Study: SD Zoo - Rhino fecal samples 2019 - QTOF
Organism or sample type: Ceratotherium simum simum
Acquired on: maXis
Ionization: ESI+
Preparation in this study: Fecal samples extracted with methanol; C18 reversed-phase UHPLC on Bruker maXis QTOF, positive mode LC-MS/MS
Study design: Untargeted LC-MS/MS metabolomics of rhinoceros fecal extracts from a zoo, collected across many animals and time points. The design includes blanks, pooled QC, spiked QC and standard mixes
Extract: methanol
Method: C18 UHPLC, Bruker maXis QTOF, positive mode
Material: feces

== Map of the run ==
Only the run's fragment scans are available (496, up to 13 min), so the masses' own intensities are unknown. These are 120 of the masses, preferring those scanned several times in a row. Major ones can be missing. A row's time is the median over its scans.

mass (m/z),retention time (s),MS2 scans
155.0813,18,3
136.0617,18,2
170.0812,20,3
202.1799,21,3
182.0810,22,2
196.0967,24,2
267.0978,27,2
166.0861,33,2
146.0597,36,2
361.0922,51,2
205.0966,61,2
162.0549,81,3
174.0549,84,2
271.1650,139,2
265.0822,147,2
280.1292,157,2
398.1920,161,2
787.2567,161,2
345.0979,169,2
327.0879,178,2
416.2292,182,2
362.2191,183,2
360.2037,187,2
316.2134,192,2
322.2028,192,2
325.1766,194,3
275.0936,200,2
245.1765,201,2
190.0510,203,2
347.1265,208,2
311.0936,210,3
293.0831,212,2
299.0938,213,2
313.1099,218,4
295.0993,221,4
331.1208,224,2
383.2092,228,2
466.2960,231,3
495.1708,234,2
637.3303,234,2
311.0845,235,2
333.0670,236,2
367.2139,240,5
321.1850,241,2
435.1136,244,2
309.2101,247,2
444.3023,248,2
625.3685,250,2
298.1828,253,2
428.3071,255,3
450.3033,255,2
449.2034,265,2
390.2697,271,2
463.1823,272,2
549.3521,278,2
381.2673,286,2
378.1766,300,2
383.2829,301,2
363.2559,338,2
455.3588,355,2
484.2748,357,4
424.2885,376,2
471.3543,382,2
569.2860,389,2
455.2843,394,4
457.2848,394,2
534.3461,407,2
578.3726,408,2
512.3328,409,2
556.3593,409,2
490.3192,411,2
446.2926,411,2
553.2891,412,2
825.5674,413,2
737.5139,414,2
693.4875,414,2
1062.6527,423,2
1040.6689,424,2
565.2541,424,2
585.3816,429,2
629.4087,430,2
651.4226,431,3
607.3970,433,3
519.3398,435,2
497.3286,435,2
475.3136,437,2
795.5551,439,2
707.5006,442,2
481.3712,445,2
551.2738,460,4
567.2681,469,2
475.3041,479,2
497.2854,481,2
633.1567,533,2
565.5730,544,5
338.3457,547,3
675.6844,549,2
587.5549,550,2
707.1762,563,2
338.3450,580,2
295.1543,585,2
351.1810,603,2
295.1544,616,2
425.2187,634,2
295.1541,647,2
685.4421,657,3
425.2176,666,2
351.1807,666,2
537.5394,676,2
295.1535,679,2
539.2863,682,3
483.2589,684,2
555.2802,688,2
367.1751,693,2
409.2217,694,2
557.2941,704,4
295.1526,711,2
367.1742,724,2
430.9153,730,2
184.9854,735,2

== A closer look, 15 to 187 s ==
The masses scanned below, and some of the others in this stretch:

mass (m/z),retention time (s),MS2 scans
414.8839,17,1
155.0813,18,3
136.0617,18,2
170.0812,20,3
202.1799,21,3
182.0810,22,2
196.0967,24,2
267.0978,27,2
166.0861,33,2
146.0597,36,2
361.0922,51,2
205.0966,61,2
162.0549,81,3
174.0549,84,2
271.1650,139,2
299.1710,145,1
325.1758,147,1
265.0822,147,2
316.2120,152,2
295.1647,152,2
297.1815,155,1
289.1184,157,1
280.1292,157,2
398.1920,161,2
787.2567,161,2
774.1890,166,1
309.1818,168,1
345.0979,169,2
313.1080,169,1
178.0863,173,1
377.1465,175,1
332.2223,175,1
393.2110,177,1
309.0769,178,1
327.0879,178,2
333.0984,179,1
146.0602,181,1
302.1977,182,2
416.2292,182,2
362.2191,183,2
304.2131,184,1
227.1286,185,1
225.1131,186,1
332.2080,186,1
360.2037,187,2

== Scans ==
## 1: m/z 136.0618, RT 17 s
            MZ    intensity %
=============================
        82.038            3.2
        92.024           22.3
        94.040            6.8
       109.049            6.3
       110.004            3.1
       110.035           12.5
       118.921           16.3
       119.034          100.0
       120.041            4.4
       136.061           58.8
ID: C5H5N5, seen as [M+H]+. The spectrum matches Adenine, n1c[nH]c2ncnc(N)c12 (MSI level 2). (Organoheterocyclic compounds > Imidazopyrimidines)

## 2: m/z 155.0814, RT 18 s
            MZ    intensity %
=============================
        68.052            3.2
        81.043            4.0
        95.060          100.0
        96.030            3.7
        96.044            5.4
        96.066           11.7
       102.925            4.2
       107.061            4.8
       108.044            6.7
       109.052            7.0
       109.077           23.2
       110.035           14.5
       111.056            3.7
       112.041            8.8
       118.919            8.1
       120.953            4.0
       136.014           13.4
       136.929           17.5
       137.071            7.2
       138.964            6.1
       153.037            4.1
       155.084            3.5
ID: C7H11N2O2+; most likely C7H10N2O2 as [M+H]+. No structure assigned. Confidence 0.98.

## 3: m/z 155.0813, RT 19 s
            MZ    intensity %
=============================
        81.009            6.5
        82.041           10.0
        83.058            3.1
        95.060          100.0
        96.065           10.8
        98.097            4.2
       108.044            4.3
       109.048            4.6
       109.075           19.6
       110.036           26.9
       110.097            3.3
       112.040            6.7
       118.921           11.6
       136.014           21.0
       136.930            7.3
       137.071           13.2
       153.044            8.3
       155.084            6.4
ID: C7H11N2O2+; most likely C7H10N2O2 as [M+H]+. No structure assigned. Confidence 0.99.

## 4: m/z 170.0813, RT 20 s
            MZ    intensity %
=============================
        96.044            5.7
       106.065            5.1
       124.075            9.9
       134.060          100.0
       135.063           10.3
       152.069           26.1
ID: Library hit: pyridoxine; C8H11NO3; [M+H]+; Cc1ncc(CO)c(CO)c1O. (Organoheterocyclic compounds / Pyridines and derivatives)

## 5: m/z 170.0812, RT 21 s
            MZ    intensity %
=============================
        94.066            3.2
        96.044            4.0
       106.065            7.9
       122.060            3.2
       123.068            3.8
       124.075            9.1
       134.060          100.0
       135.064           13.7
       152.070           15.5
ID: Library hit: pyridoxine; C8H11NO3; [M+H]+; Cc1ncc(CO)c(CO)c1O. Class: Pyridines and derivatives.

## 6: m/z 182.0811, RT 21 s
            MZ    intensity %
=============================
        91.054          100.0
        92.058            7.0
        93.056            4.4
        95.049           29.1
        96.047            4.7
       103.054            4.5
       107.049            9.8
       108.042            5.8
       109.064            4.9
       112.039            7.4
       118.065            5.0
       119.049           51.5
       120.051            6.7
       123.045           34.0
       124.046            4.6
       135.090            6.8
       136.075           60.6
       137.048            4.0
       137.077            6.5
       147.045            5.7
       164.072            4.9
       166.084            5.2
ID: C9H11NO3, [M+H]+: Tyrosine or an isomer (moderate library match). NC(Cc1ccc(O)cc1)C(=O)O Could also be 3-Hydroxyphenylalanine (NC(Cc1cccc(O)c1)C(=O)O). (Organic acids and derivatives > Carboxylic acids and derivatives)

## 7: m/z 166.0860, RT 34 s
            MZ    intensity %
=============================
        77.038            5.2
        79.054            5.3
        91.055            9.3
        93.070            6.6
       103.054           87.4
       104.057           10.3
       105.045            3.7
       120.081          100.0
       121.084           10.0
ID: Neutral formula C9H11NO2 ([M+H]+); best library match Phenylalanine, SMILES NC(Cc1ccccc1)C(=O)O. Class: Carboxylic acids and derivatives.

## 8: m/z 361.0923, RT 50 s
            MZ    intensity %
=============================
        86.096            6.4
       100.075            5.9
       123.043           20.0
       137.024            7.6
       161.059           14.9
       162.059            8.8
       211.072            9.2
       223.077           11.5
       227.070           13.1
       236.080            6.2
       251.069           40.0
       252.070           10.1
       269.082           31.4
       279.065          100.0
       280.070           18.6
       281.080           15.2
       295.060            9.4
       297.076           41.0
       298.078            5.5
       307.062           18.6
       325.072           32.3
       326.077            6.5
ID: C18H17O8+; most likely C18H16O8 as [M+H]+. No structure assigned. Confidence 0.98.

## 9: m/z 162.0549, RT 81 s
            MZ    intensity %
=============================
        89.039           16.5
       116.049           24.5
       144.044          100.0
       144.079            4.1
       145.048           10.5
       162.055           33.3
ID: C9H8NO2+; most likely C9H7NO2 as [M+H]+. No structure assigned. Confidence 1.00.
Candidates for C9H7NO2 [M+H]+, with the chance of each: 2,4-Quinolinediol, Oc1cc(O)c2ccccc2n1 (0.19); 2,8-Quinolinediol, O=c1ccc2cccc(O)c2[nH]1 (0.06); quinoline-2,6-diol, Oc1ccc2nc(O)ccc2c1 (0.04); 7-hydroxy-1H-quinolin-2-one, O=c1ccc2ccc(O)cc2[nH]1 (0.04); not listed (0.67)

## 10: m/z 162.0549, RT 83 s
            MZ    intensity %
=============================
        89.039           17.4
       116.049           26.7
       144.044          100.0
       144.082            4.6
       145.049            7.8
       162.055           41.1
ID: C9H8NO2+; most likely C9H7NO2 as [M+H]+. No structure assigned. Confidence 1.00.
Candidates for C9H7NO2 [M+H]+, with the chance of each: 2,4-Quinolinediol, Oc1cc(O)c2ccccc2n1 (0.19); 2,8-Quinolinediol, O=c1ccc2cccc(O)c2[nH]1 (0.06); quinoline-2,6-diol, Oc1ccc2nc(O)ccc2c1 (0.04); 7-hydroxy-1H-quinolin-2-one, O=c1ccc2ccc(O)cc2[nH]1 (0.04); not listed (0.67)

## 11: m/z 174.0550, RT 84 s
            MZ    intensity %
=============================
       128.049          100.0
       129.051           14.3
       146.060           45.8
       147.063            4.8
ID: Ion formula C10H8NO2+; adduct and structure open. Confidence 1.00. Likely class: Indoles and derivatives.

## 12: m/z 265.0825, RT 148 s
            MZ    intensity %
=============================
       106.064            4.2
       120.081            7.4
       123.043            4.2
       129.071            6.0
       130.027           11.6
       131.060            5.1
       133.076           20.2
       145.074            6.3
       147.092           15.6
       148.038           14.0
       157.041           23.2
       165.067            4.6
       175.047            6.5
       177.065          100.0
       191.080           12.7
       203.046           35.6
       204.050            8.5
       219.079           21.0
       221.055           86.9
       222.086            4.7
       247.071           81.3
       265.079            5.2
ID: C12H13N2O5+; most likely C12H12N2O5 as [M+H]+. No structure assigned. Confidence 0.98. Likely class: Diazanaphthalenes.
Candidates for C12H12N2O5 [M+H]+, with the chance of each: temodox, Cc1c(C(=O)OCCO)[n+]([O-])c2ccccc2[n+]1[O-] (0.45); not listed (0.55)

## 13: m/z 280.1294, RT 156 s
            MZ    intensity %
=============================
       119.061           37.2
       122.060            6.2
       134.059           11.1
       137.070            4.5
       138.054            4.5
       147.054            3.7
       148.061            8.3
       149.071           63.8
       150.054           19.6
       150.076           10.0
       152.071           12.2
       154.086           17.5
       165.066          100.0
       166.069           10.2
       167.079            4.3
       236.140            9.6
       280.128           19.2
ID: Ion formula C13H18N3O4+; adduct and structure open. Confidence 0.93.
Candidates for C13H17N3O4 [M+H]+, with the chance of each: Cc1ncc(CO)c(C=NN2CCCC2C(=O)O)c1O (in silico) (0.12); not listed (0.88)

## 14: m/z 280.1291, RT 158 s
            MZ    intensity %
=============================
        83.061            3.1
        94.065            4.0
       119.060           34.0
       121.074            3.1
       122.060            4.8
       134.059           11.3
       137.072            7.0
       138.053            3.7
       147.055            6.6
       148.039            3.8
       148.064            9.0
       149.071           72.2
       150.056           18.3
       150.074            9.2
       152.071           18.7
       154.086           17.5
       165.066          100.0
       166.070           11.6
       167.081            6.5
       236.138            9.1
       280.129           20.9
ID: Ion formula C13H18N3O4+; adduct and structure open. Confidence 0.93.
Candidates for C13H17N3O4 [M+H]+, with the chance of each: Cc1ncc(CO)c(C=NN2CCCC2C(=O)O)c1O (in silico) (0.12); not listed (0.88)

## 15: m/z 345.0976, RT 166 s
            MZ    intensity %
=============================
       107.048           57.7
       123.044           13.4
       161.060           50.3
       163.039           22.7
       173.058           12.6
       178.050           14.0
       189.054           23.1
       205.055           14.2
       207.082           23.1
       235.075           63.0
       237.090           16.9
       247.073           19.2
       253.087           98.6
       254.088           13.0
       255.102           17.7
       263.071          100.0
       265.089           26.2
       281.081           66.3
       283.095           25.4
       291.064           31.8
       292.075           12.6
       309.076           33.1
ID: C18H17O7+; most likely C18H16O7 as [M+H]+. No structure assigned. Confidence 0.94.

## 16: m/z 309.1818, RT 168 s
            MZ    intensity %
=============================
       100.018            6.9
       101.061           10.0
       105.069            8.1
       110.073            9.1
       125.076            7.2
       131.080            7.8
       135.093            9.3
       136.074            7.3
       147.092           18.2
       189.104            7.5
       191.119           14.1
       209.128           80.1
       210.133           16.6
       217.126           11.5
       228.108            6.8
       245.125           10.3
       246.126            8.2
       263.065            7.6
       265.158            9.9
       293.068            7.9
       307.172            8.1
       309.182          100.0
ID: Tentative composition C16H25N2O4+. This scan alone may not settle the call. Confidence 0.67.

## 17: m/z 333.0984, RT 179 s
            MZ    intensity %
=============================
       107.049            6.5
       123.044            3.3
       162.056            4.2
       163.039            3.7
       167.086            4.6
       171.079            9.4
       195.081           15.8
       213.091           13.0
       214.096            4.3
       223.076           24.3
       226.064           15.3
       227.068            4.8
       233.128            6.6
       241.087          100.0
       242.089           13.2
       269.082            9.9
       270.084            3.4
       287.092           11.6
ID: C17H17O7+; most likely C17H16O7 as [M+H]+. No structure assigned. Confidence 0.97.

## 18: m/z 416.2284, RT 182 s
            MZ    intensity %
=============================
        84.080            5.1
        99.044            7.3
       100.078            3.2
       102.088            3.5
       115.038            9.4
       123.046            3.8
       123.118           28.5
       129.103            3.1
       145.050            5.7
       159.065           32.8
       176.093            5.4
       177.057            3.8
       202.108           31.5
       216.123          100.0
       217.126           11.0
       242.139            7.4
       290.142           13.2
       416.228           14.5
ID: C20H34NO8+; most likely C20H33NO8 as [M+H]+. No structure assigned. Confidence 0.96.
Candidates for C20H33NO8 [M+H]+, with the chance of each: COC(=O)CCC(=O)OCCN1C(C)(C)CC(OC(=O)CCC(=O)O)CC1(C)C (in silico) (0.17); not listed (0.83)

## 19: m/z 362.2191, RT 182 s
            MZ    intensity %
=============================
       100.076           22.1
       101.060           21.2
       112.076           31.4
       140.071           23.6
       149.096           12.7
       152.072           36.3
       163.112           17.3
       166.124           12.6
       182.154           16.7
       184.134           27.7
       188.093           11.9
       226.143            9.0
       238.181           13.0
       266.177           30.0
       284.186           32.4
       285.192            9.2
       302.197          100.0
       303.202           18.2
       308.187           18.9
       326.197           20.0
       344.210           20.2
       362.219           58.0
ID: C17H32NO7+; most likely C17H31NO7 as [M+H]+. No structure assigned. Confidence 0.98.

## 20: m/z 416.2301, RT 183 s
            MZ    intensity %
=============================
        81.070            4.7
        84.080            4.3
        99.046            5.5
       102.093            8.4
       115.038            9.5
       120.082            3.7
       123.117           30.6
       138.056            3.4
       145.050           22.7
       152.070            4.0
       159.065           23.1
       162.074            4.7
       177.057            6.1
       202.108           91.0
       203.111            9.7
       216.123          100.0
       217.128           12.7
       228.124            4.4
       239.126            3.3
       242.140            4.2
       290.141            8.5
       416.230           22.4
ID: C20H34NO8+; most likely C20H33NO8 as [M+H]+. No structure assigned. Confidence 0.90.
Candidates for C20H33NO8 [M+H]+, with the chance of each: COC(=O)CCC(=O)OC1CC(C)(C)N(CCOC(=O)CCC(=O)O)C(C)(C)C1 (in silico) (0.21); not listed (0.79)

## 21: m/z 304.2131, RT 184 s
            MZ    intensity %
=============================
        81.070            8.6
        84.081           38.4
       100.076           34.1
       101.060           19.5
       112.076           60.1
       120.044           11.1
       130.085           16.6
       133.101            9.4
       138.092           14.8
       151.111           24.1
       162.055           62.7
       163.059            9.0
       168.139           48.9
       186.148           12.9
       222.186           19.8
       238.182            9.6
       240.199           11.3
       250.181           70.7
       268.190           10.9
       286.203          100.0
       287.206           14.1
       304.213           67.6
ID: C15H30NO5+; most likely C15H29NO5 as [M+H]+. No structure assigned. Confidence 0.99. Likely class: Fatty Acyls.
Candidates for C15H29NO5 [M+H]+, with the chance of each: O=C(O)CCCCCCCC(O)CNCCCCC(=O)O (in silico) (0.11); not listed (0.89)

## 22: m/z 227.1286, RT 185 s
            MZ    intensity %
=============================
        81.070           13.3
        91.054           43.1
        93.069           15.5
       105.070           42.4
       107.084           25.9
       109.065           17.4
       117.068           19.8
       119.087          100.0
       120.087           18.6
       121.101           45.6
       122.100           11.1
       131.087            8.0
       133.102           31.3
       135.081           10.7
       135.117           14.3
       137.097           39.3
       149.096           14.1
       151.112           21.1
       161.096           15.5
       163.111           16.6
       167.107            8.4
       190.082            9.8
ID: Neutral losses: C6H10O4 to 81.070. C12H19O4+; most likely C12H18O4 as [M+H]+. No structure assigned. Confidence 0.74.

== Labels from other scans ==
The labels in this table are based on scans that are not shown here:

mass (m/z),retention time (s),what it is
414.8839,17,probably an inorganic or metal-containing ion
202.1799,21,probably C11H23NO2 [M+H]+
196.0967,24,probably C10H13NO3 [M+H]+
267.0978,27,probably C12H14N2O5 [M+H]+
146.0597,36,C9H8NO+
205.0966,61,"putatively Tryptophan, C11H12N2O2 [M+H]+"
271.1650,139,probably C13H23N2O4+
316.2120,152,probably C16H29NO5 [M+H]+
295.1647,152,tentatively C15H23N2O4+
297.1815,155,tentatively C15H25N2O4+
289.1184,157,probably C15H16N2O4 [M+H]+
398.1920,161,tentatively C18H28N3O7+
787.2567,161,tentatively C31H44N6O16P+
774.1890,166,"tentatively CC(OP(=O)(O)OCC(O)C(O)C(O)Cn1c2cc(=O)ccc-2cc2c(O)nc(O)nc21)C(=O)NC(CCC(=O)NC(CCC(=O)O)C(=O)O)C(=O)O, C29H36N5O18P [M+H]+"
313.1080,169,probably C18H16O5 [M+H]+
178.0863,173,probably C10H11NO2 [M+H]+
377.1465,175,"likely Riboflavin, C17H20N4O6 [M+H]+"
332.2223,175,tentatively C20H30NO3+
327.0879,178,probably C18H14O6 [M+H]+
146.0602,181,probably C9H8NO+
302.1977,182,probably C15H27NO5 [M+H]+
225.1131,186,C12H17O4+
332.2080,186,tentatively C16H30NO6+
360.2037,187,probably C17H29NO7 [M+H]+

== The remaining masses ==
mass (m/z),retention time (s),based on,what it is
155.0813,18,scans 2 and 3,probably C7H10N2O2 [M+H]+
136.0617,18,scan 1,"putatively Adenine, C5H5N5 [M+H]+"
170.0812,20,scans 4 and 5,"putatively pyridoxine, C8H11NO3 [M+H]+"
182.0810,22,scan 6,"tentatively Tyrosine or an isomer, C9H11NO3 [M+H]+"
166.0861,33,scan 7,"putatively Phenylalanine, C9H11NO2 [M+H]+"
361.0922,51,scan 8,probably C18H16O8 [M+H]+
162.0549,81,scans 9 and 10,probably C9H7NO2 [M+H]+
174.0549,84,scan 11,C10H8NO2+
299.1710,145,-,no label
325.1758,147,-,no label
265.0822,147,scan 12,probably C12H12N2O5 [M+H]+
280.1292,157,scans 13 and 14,C13H18N3O4+
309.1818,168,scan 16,tentatively C16H25N2O4+
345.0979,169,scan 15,probably C18H16O7 [M+H]+
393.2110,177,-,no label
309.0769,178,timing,probably [M+H-H2O]+ of the molecule that gives 327.0879 (C18H14O6)
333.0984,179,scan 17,probably C17H16O7 [M+H]+
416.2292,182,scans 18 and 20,probably C20H33NO8 [M+H]+
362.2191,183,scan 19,probably C17H31NO7 [M+H]+
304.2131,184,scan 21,probably C15H29NO5 [M+H]+
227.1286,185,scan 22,probably C12H18O4 [M+H]+

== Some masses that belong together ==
- At 178 s, 2 masses probably come from one molecule, C18H14O6: 327.0879 [M+H]+ and 309.0769 [M+H-H2O]+.